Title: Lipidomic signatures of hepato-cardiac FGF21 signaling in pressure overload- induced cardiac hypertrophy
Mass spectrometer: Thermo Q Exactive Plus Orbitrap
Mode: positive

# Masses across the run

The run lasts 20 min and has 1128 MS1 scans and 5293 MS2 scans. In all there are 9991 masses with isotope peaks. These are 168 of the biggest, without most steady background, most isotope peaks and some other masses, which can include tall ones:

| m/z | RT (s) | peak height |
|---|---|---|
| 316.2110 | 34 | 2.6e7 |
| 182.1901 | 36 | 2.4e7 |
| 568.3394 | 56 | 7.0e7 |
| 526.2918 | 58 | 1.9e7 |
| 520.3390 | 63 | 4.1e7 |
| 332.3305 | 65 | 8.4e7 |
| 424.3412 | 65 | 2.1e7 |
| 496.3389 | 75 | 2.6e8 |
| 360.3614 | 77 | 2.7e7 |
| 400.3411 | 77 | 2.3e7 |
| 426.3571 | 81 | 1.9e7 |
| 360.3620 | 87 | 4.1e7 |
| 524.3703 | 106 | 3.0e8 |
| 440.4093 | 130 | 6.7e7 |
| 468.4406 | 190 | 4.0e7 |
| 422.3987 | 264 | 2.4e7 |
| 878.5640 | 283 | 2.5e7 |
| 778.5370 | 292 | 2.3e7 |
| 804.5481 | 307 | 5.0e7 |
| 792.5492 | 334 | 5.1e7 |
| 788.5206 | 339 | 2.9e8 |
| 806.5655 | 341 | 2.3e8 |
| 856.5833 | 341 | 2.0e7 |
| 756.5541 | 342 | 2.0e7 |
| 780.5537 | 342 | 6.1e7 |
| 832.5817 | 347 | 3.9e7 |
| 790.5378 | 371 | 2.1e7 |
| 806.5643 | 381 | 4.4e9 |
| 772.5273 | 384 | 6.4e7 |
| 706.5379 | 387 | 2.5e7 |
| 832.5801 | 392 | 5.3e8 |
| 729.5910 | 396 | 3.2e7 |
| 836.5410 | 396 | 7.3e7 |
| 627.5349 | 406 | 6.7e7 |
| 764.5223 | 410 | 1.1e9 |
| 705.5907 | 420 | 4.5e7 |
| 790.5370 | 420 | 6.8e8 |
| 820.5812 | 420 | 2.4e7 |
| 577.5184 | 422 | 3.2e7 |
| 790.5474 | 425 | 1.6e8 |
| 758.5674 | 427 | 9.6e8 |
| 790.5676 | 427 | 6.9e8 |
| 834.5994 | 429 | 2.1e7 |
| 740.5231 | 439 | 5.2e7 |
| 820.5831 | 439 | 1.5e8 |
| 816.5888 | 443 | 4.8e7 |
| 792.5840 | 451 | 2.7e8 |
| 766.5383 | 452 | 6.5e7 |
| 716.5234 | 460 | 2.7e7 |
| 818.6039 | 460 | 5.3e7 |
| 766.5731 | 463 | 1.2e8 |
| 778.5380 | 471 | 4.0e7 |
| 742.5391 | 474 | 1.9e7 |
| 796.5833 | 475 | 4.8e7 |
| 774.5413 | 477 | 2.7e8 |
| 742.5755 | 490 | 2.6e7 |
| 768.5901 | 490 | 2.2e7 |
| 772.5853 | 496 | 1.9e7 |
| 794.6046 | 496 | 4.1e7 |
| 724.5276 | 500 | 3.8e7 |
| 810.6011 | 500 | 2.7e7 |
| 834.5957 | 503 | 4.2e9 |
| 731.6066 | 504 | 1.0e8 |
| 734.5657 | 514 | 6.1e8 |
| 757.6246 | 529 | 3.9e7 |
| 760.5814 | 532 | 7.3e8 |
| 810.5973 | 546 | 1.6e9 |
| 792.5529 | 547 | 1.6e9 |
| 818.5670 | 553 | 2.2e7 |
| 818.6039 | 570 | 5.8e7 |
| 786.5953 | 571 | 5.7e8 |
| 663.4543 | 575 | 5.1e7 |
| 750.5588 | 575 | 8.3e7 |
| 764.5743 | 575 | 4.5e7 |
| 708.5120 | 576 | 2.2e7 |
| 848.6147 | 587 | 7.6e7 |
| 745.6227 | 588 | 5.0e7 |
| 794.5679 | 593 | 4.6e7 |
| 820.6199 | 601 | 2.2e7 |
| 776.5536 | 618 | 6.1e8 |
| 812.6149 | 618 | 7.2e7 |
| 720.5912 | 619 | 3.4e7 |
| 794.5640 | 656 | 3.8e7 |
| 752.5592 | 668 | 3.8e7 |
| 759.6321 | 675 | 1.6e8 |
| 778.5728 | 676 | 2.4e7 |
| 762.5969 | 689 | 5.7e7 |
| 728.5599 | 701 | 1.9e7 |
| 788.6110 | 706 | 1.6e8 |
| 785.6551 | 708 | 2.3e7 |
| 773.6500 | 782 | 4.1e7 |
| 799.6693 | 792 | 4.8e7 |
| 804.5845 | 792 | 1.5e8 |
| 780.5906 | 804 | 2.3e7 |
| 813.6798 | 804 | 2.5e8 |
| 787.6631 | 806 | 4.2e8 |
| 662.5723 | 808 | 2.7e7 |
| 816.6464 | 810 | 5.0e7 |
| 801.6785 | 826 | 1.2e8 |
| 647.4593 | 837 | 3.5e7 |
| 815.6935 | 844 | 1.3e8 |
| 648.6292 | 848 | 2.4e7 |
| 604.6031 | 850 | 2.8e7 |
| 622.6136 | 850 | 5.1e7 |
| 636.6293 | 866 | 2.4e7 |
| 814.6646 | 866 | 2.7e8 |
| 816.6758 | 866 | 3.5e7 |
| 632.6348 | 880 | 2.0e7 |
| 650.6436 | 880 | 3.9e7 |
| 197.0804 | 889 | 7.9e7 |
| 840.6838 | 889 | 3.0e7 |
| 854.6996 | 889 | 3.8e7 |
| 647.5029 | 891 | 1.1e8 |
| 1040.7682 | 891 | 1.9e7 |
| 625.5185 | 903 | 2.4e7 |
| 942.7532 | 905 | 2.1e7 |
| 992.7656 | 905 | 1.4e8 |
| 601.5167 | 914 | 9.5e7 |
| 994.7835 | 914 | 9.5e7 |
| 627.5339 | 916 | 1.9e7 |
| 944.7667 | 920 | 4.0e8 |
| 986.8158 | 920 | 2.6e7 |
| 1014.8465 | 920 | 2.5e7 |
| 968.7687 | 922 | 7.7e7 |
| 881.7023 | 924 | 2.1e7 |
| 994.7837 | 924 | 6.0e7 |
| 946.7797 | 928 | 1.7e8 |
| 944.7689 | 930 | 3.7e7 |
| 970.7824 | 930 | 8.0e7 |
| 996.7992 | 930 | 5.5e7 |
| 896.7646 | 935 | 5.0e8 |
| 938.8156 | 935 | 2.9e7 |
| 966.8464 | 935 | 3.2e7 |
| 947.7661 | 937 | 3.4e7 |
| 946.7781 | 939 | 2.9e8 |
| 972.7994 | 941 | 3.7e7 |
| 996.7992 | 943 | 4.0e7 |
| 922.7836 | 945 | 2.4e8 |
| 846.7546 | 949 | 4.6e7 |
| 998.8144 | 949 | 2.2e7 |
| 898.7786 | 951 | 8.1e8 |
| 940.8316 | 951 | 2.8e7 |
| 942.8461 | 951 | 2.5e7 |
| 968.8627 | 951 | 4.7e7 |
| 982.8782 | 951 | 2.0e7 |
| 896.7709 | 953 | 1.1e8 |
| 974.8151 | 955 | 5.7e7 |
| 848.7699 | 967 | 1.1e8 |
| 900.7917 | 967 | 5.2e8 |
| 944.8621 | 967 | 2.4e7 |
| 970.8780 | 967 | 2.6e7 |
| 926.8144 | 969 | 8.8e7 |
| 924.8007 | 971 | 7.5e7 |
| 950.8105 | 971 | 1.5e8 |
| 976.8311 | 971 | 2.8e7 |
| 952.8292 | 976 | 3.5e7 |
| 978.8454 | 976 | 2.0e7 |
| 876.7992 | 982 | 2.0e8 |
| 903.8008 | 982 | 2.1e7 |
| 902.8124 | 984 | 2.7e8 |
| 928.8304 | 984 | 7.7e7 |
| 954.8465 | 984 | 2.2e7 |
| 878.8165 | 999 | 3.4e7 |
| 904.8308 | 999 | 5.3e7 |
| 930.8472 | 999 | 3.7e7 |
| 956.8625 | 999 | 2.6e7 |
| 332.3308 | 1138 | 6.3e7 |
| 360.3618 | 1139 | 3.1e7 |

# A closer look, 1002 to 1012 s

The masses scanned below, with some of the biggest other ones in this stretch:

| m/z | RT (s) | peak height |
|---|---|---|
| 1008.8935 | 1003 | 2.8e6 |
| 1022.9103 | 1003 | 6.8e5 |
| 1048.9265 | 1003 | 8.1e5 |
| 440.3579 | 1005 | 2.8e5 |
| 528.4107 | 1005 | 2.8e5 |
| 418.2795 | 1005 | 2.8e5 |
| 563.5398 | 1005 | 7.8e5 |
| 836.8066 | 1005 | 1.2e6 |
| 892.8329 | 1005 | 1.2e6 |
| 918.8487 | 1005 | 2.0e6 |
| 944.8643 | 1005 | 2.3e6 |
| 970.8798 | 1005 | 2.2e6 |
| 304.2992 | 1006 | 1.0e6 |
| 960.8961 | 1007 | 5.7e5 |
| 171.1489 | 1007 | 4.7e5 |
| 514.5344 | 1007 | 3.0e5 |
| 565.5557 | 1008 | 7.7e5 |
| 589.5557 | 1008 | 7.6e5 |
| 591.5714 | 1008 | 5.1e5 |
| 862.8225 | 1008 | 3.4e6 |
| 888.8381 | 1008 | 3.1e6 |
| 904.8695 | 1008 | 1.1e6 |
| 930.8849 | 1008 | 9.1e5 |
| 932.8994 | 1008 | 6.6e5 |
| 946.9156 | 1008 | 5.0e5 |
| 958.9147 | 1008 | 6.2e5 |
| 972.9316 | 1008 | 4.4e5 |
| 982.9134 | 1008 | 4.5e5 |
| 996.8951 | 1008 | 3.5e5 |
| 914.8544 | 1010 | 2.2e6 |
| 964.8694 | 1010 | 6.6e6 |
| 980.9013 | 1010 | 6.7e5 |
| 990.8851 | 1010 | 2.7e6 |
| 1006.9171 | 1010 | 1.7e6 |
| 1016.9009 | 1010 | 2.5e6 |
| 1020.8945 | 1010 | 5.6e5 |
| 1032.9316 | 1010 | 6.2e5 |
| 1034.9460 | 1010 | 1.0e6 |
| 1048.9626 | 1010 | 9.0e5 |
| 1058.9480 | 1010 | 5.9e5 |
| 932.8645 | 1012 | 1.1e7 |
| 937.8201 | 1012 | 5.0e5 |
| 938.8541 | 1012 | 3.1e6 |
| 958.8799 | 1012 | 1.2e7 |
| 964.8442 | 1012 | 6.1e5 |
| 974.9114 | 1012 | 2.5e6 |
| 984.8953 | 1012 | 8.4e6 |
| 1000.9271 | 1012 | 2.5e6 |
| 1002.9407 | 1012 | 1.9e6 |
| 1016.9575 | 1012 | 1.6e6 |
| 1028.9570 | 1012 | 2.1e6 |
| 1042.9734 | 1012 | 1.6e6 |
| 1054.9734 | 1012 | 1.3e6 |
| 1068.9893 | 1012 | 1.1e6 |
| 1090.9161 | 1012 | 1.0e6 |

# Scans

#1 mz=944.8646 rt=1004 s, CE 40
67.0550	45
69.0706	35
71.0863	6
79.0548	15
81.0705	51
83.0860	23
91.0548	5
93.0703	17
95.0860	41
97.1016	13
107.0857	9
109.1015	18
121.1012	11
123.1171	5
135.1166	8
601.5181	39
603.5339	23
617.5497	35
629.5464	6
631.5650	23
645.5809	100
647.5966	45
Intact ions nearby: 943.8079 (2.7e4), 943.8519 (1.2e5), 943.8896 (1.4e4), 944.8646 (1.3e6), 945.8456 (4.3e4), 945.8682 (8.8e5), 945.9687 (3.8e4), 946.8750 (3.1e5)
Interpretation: Level 3: TG 57:3 | C60H110O6 | [M+NH4]+. Sum composition; the individual chains are not resolved.
Assigned peaks:
67.0550 C5H7+
69.0706 C5H9+
71.0863 C5H11+
79.0548 C6H7+
81.0705 C6H9+
83.0860 C6H11+
91.0548 C7H7+
93.0703 C7H9+
95.0860 C7H11+
97.1016 C7H13+
107.0857 C8H11+
109.1015 C8H13+
121.1012 C9H13+
123.1171 C9H15+
135.1166 C10H15+
601.5181 C39H69O4+
603.5339 C39H71O4+
617.5497 C40H73O4+
631.5650 C41H75O4+
645.5809 C42H77O4+
647.5966 C42H79O4+

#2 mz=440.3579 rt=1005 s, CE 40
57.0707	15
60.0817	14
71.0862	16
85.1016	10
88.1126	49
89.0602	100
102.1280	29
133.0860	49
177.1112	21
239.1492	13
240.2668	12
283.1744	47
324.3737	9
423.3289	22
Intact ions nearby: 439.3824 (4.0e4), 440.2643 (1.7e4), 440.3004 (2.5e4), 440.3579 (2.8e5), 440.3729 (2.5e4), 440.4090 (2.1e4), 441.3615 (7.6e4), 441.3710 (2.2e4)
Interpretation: Ion formula probably C22H50NO7+. Confidence 0.87. Class: Organooxygen compounds.
Assigned peaks:
57.0707 C4H9+
71.0862 C5H11+
85.1016 C6H13+
89.0602 C4H9O2+
133.0860 C6H13O3+
239.1492 C10H23O6+
283.1744 C12H27O7+

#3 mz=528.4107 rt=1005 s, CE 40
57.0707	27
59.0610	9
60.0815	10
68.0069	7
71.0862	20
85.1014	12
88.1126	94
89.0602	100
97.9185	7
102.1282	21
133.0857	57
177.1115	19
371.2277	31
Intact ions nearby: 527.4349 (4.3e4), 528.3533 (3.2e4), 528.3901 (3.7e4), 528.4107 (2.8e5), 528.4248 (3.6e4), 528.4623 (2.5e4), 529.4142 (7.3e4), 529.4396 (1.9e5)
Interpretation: Ion formula C26H58NO9+; adduct and structure open. Confidence 0.92.
Assigned peaks:
57.0707 C4H9+
71.0862 C5H11+
85.1014 C6H13+
89.0602 C4H9O2+
133.0857 C6H13O3+
371.2277 C16H35O9+

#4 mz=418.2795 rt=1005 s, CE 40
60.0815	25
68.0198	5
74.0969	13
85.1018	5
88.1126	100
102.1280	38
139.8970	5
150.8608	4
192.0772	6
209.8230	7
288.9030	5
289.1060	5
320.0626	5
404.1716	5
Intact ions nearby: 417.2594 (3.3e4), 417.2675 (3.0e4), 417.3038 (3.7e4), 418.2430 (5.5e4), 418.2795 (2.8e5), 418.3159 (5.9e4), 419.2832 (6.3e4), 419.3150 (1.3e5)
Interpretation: Ion formula probably C21H40NO7+. Confidence 0.52.
Assigned peaks:
60.0815 C3H10N+
74.0969 C4H12N+
85.1018 C6H13+
88.1126 C5H14N+
102.1280 C6H16N+

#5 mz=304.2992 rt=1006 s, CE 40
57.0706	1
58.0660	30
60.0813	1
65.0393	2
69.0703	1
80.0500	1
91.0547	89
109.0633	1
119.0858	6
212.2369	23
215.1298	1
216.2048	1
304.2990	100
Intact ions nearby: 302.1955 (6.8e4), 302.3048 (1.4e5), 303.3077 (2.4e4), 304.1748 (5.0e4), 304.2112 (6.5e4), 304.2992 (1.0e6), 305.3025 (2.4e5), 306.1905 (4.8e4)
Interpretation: Benzododecinium, C21H38N, [M]+, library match (level 2). SMILES CCCCCCCCCCCC[N+](C)(C)Cc1ccccc1 Branching and double-bond position are not determined by this spectrum. Class: Benzene and substituted derivatives.
Assigned peaks:
57.0706 C4H9+
58.0660 C3H8N+
65.0393 C5H5+
91.0547 C7H7+
212.2369 C14H30N+ loss of C7H8
304.2990 precursor

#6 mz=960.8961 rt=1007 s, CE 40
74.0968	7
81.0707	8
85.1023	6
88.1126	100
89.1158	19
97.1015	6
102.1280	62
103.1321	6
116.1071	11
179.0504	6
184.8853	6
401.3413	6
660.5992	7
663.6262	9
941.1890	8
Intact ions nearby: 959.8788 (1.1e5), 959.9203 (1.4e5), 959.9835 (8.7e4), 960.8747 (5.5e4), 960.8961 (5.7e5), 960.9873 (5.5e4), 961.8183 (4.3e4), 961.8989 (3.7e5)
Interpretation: Ion formula probably C61H118NO6+. The call may need more than this one scan. Confidence 0.75.
Assigned peaks:
81.0707 C6H9+
85.1023 C6H13+
97.1015 C7H13+
179.0504 C13H7O+
401.3413 C27H45O2+

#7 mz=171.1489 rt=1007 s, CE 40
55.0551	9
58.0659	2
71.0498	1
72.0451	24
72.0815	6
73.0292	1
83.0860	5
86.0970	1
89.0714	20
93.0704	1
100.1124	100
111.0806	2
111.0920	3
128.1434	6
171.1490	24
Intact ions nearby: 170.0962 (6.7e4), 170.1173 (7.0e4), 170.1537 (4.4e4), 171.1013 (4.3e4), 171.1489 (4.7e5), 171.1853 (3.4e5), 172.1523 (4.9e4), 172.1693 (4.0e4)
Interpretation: Ion C9H19N2O+, likely [M+H]+ of C9H18N2O; structure open. Confidence 0.93.
Structure candidates for C9H18N2O [M+H]+, most likely first:
3-amino-N-cyclohexylpropanamide, NCCC(=O)NC1CCCCC1 4%
1-Cyclohexyl-3-ethylurea, CCNC(=O)NC1CCCCC1 4%
2-amino-N-cyclohexylpropanamide, CC(N)C(=O)NC1CCCCC1 3%
not listed 89%
Assigned peaks:
55.0551 C4H7+
72.0451 C3H6NO+ loss of C6H13N
72.0815 C4H10N+ loss of C5H9NO
83.0860 C6H11+ loss of C3H8N2O
89.0714 C3H9N2O+ loss of C6H10
100.1124 C6H14N+ loss of C3H5NO
128.1434 C8H18N+ loss of HNCO
171.1490 precursor

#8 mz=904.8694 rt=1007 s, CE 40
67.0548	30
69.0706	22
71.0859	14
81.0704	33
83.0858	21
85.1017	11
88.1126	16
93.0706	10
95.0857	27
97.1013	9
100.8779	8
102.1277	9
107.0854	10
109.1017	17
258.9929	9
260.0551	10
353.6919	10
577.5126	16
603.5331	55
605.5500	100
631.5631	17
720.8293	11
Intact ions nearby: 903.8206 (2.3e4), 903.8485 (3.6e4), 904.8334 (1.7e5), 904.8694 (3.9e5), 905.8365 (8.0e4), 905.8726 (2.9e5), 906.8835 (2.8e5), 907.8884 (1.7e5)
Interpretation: Small ions: 109.1017 C8H13+, 107.0854 C8H11+, 102.1277 C6H16N+, 97.1013 C7H13+, 95.0857 C7H11+, 93.0706 C7H9+, 88.1126 C5H14N+, 85.1017 C6H13+, 83.0858 C6H11+, 81.0704 C6H9+, 71.0859 C5H11+, 69.0706 C5H9+, 67.0548 C5H7+.

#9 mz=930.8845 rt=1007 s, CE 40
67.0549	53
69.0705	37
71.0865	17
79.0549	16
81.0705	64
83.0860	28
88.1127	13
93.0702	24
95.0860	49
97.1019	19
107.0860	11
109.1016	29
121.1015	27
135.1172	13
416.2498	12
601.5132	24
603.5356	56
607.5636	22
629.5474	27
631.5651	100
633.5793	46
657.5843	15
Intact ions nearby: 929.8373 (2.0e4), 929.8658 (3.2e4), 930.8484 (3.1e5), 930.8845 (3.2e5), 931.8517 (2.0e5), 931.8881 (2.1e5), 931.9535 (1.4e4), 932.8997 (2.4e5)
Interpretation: Ion formula probably C60H116NO5+. Another ion of the same compound would help confirm this. Confidence 0.53. The spectrum may be mixed.
Assigned peaks:
67.0549 C5H7+
69.0705 C5H9+
71.0865 C5H11+
79.0549 C6H7+
81.0705 C6H9+
83.0860 C6H11+
88.1127 C5H14N+
93.0702 C7H9+
95.0860 C7H11+
97.1019 C7H13+
107.0860 C8H11+
109.1016 C8H13+
121.1015 C9H13+
135.1172 C10H15+
603.5356 C39H71O4+
631.5651 C41H75O4+

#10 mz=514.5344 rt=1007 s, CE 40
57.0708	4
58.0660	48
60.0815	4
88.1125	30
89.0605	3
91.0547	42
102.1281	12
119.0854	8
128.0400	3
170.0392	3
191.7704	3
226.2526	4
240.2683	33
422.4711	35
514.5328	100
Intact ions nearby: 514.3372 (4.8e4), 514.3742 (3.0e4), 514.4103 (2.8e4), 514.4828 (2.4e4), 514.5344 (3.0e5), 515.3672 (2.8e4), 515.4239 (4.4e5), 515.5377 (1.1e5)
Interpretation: Ion C36H68N+, likely [M]+ of C36H68N; structure open. Confidence 0.95. Class: Benzene and substituted derivatives.
Assigned peaks:
57.0708 C4H9+
58.0660 C3H8N+
60.0815 C3H10N+
88.1125 C5H14N+
91.0547 C7H7+
102.1281 C6H16N+
119.0854 C9H11+
226.2526 C15H32N+
240.2683 C16H34N+
422.4711 C29H60N+ loss of C7H8
514.5328 precursor

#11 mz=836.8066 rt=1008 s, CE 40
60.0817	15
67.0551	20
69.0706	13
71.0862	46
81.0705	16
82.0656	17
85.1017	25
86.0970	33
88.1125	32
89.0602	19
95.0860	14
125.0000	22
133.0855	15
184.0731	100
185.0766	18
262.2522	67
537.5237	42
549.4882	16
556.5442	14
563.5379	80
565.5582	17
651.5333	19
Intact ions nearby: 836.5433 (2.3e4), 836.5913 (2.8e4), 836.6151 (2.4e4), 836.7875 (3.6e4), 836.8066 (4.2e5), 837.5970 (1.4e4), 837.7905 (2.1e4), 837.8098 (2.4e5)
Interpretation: Small ions: 95.0860 C7H11+, 89.0602 C4H9O2+, 88.1125 C5H14N+, 86.0970 C5H12N+, 85.1017 C6H13+, 82.0656 C5H8N+, 81.0705 C6H9+, 71.0862 C5H11+, 69.0706 C5H9+, 67.0551 C5H7+, 60.0817 C3H10N+.

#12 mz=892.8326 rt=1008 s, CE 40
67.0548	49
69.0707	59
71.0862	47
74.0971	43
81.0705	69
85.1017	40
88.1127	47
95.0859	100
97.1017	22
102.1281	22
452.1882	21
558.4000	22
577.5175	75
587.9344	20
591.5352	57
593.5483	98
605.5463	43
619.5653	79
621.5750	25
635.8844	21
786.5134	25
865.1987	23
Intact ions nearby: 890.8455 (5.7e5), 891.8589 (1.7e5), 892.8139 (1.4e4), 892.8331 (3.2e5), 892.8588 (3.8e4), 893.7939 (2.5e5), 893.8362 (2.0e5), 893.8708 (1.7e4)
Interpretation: Ion formula C56H110NO6+; adduct and structure open. Confidence 0.99. Class: Glycerolipids.
Assigned peaks:
67.0548 C5H7+
69.0707 C5H9+
71.0862 C5H11+
81.0705 C6H9+
85.1017 C6H13+
95.0859 C7H11+
97.1017 C7H13+
577.5175 C37H69O4+
591.5352 C38H71O4+
619.5653 C40H75O4+

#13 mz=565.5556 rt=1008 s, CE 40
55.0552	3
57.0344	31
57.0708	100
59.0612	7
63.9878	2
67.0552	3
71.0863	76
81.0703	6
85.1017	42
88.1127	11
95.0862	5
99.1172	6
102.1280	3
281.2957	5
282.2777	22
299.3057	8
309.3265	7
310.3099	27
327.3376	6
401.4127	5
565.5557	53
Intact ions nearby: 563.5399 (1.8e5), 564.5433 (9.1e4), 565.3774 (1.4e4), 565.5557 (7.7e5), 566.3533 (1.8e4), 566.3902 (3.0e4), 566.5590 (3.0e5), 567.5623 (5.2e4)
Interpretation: Small ions: 99.1172 C7H15+, 88.1127 C5H14N+, 85.1017 C6H13+, 81.0703 C6H9+, 71.0863 C5H11+, 59.0612 C2H7N2+, 57.0708 C4H9+, 57.0344 C3H5O+.

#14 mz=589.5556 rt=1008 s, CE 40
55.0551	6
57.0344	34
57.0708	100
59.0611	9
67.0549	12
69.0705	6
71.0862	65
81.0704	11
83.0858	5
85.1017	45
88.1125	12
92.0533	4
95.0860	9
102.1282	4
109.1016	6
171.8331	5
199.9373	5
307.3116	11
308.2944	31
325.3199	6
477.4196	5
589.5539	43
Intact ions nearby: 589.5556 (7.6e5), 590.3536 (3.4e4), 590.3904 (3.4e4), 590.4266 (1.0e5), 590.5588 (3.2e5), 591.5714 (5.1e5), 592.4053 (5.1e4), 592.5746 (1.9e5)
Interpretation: Ion formula C39H73O3+; adduct and structure open. A better scan would help confirm this. Confidence 0.94.
Assigned peaks:
55.0551 C4H7+
57.0344 C3H5O+
57.0708 C4H9+
67.0549 C5H7+
69.0705 C5H9+
71.0862 C5H11+
81.0704 C6H9+
83.0858 C6H11+
85.1017 C6H13+
95.0860 C7H11+
109.1016 C8H13+
589.5539 precursor

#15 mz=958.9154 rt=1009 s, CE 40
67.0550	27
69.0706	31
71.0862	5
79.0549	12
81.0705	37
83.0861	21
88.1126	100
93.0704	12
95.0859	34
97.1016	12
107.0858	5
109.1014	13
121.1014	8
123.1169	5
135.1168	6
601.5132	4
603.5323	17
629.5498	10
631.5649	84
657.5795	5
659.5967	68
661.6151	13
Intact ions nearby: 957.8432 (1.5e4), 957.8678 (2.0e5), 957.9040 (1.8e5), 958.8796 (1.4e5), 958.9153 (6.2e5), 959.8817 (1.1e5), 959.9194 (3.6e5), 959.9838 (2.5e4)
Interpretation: Ion formula probably C62H120NO5+. Another ion of the same compound would help confirm this. Confidence 0.70.
Assigned peaks:
67.0550 C5H7+
69.0706 C5H9+
71.0862 C5H11+
79.0549 C6H7+
81.0705 C6H9+
83.0861 C6H11+
88.1126 C5H14N+
93.0704 C7H9+
95.0859 C7H11+
97.1016 C7H13+
107.0858 C8H11+
109.1014 C8H13+
121.1014 C9H13+
123.1169 C9H15+
135.1168 C10H15+
631.5649 C41H75O4+
659.5967 C43H79O4+
661.6151 C43H81O4+

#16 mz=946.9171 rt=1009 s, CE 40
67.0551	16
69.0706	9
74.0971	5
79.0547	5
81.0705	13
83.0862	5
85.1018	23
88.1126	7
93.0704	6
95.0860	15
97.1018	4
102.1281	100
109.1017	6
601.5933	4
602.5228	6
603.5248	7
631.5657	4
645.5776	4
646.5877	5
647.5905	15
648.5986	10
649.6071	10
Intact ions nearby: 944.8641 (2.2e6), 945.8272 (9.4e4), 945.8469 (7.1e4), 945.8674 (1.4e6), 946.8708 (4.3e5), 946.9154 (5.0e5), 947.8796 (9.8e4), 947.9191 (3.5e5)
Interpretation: Ion formula probably C61H120NO5+. The call may need more than this one scan. Confidence 0.60. The spectrum may be mixed.
Assigned peaks:
67.0551 C5H7+
69.0706 C5H9+
79.0547 C6H7+
81.0705 C6H9+
83.0862 C6H11+
85.1018 C6H13+
93.0704 C7H9+
95.0860 C7H11+
97.1018 C7H13+
109.1017 C8H13+
601.5933 C41H77O2+
647.5905 C41H77NO4+•
648.5986 C41H78NO4+

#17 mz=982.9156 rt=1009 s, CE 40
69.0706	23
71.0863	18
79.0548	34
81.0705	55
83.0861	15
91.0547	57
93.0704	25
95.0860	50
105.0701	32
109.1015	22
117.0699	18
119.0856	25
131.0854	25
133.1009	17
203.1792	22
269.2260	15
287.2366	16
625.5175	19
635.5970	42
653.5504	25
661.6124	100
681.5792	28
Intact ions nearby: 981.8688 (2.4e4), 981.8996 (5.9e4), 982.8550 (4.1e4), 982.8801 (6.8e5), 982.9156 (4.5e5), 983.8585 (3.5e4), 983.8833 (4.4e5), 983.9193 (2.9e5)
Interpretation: Ion formula probably C64H120NO5+. Another ion of the same compound would help confirm this. Confidence 0.73. The spectrum may be mixed.
Assigned peaks:
69.0706 C5H9+
71.0863 C5H11+
79.0548 C6H7+
81.0705 C6H9+
83.0861 C6H11+
91.0547 C7H7+
93.0704 C7H9+
95.0860 C7H11+
105.0701 C8H9+
109.1015 C8H13+
117.0699 C9H9+
119.0856 C9H11+
131.0854 C10H11+
133.1009 C10H13+
203.1792 C15H23+
269.2260 C20H29+
287.2366 C20H31O+
635.5970 C41H79O4+
661.6124 C43H81O4+

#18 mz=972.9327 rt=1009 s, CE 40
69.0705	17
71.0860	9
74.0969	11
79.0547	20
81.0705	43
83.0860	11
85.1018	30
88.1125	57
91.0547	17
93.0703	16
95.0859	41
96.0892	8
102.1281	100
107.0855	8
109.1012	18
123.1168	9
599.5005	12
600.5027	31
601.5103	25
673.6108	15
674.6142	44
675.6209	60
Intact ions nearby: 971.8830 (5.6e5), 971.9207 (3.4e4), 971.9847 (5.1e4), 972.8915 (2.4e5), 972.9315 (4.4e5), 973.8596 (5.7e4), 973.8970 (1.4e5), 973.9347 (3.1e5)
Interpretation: Ion formula probably C63H122NO5+. Confidence 0.69.
Assigned peaks:
69.0705 C5H9+
71.0860 C5H11+
79.0547 C6H7+
81.0705 C6H9+
83.0860 C6H11+
85.1018 C6H13+
91.0547 C7H7+
93.0703 C7H9+
95.0859 C7H11+
107.0855 C8H11+
109.1012 C8H13+
123.1168 C9H15+
673.6108 C44H81O4+
674.6142 C43H80NO4+
675.6209 C43H81NO4+•

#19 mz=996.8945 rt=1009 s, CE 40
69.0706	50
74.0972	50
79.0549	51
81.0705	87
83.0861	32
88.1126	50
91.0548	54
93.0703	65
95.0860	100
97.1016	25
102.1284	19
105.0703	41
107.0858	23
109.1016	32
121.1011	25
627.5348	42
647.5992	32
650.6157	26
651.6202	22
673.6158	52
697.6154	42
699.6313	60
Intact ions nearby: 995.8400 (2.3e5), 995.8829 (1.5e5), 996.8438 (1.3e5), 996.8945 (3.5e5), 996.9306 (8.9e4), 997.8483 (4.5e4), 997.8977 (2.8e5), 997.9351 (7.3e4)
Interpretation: Ion formula C64H118NO6+; adduct and structure open. Confidence 0.98. Class: Glycerolipids.
Assigned peaks:
69.0706 C5H9+
79.0549 C6H7+
81.0705 C6H9+
83.0861 C6H11+
91.0548 C7H7+
93.0703 C7H9+
95.0860 C7H11+
97.1016 C7H13+
105.0703 C8H9+
107.0858 C8H11+
109.1016 C8H13+
121.1011 C9H13+
627.5348 C41H71O4+
647.5992 C42H79O4+
673.6158 C44H81O4+
697.6154 C46H81O4+
699.6313 C46H83O4+

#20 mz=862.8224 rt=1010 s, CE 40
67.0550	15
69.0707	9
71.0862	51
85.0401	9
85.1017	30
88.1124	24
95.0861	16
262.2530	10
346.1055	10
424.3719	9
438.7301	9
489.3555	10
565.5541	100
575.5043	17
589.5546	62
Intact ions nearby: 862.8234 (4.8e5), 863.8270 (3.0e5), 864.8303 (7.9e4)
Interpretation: Ion formula C55H108NO5+; adduct and structure open. Confidence 0.96. Class: Glycerolipids.
Assigned peaks:
67.0550 C5H7+
69.0707 C5H9+
71.0862 C5H11+
85.1017 C6H13+
95.0861 C7H11+
262.2530 C18H32N+
565.5541 C37H73O3+
589.5546 C39H73O3+

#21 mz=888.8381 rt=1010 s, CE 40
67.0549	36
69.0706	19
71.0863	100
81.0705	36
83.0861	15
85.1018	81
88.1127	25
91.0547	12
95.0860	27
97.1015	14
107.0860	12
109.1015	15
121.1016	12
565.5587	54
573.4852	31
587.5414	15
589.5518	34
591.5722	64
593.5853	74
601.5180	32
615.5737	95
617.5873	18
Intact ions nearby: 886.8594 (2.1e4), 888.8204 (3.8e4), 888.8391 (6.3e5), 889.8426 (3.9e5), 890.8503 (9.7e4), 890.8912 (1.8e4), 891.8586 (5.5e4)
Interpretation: Ion formula probably C57H110NO5+. Confidence 0.90. Class: Glycerolipids. A better scan would help confirm this.
Assigned peaks:
67.0549 C5H7+
69.0706 C5H9+
71.0863 C5H11+
81.0705 C6H9+
83.0861 C6H11+
85.1018 C6H13+
91.0547 C7H7+
95.0860 C7H11+
97.1015 C7H13+
107.0860 C8H11+
109.1015 C8H13+
121.1016 C9H13+
565.5587 C37H73O3+
587.5414 C39H71O3+
591.5722 C39H75O3+
593.5853 C39H77O3+
615.5737 C41H75O3+
617.5873 C41H77O3+

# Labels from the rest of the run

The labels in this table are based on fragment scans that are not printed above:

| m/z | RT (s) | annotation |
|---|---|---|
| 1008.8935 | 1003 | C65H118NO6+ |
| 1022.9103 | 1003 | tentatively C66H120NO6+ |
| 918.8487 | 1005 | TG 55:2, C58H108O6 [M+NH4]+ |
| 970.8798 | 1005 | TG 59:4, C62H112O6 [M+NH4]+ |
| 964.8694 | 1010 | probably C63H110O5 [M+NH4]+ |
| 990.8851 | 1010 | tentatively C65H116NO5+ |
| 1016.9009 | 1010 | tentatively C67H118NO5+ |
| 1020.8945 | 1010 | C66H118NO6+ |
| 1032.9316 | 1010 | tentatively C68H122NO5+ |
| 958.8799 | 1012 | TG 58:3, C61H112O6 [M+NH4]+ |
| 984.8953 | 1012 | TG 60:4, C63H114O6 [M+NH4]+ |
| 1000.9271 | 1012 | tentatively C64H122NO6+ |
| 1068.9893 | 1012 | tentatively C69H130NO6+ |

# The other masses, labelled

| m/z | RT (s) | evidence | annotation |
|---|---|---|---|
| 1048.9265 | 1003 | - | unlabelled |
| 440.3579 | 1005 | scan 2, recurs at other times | tentatively C22H50NO7+ (perhaps background, or a peak's tail) |
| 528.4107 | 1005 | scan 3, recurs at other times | C26H58NO9+ (perhaps background, or a peak's tail) |
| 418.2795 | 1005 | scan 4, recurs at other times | tentatively C21H40NO7+ (perhaps background, or a peak's tail) |
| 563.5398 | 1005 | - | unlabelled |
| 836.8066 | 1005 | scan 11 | unlabelled |
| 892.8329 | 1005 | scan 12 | C56H110NO6+ |
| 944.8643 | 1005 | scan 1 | TG 57:3, C60H110O6 [M+NH4]+ |
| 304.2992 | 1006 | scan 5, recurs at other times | putatively Benzododecinium or an isomer, C21H38N [M]+, usually a lab contaminant (perhaps background, or a peak's tail) |
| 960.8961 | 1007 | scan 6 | tentatively C61H118NO6+ |
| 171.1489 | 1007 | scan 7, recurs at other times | probably C9H18N2O [M+H]+ (perhaps background, or a peak's tail) |
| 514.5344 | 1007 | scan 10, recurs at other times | probably C36H68N [M]+ (perhaps background, or a peak's tail) |
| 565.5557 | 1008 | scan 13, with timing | probably an in-source fragment of the molecule that gives 862.8225 (C55H108NO5+) |
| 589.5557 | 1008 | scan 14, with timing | C39H73O3+, probably an in-source fragment of the molecule that gives 862.8225 (C55H108NO5+) |
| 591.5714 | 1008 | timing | probably an in-source fragment of the molecule that gives 888.8381 (tentatively C57H110NO5+) |
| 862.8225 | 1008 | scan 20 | C55H108NO5+ |
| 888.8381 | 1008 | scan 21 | tentatively C57H110NO5+ |
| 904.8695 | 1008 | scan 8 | unlabelled |
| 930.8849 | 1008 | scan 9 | tentatively C60H116NO5+ (the spectrum may be mixed) |
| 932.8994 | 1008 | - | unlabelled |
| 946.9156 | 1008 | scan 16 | tentatively C61H120NO5+ (the spectrum may be mixed) |
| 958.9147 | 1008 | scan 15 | tentatively C62H120NO5+ |
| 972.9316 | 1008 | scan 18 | tentatively C63H122NO5+ |
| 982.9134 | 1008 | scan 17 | tentatively C64H120NO5+ (the spectrum may be mixed) |
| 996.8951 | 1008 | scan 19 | C64H118NO6+ |
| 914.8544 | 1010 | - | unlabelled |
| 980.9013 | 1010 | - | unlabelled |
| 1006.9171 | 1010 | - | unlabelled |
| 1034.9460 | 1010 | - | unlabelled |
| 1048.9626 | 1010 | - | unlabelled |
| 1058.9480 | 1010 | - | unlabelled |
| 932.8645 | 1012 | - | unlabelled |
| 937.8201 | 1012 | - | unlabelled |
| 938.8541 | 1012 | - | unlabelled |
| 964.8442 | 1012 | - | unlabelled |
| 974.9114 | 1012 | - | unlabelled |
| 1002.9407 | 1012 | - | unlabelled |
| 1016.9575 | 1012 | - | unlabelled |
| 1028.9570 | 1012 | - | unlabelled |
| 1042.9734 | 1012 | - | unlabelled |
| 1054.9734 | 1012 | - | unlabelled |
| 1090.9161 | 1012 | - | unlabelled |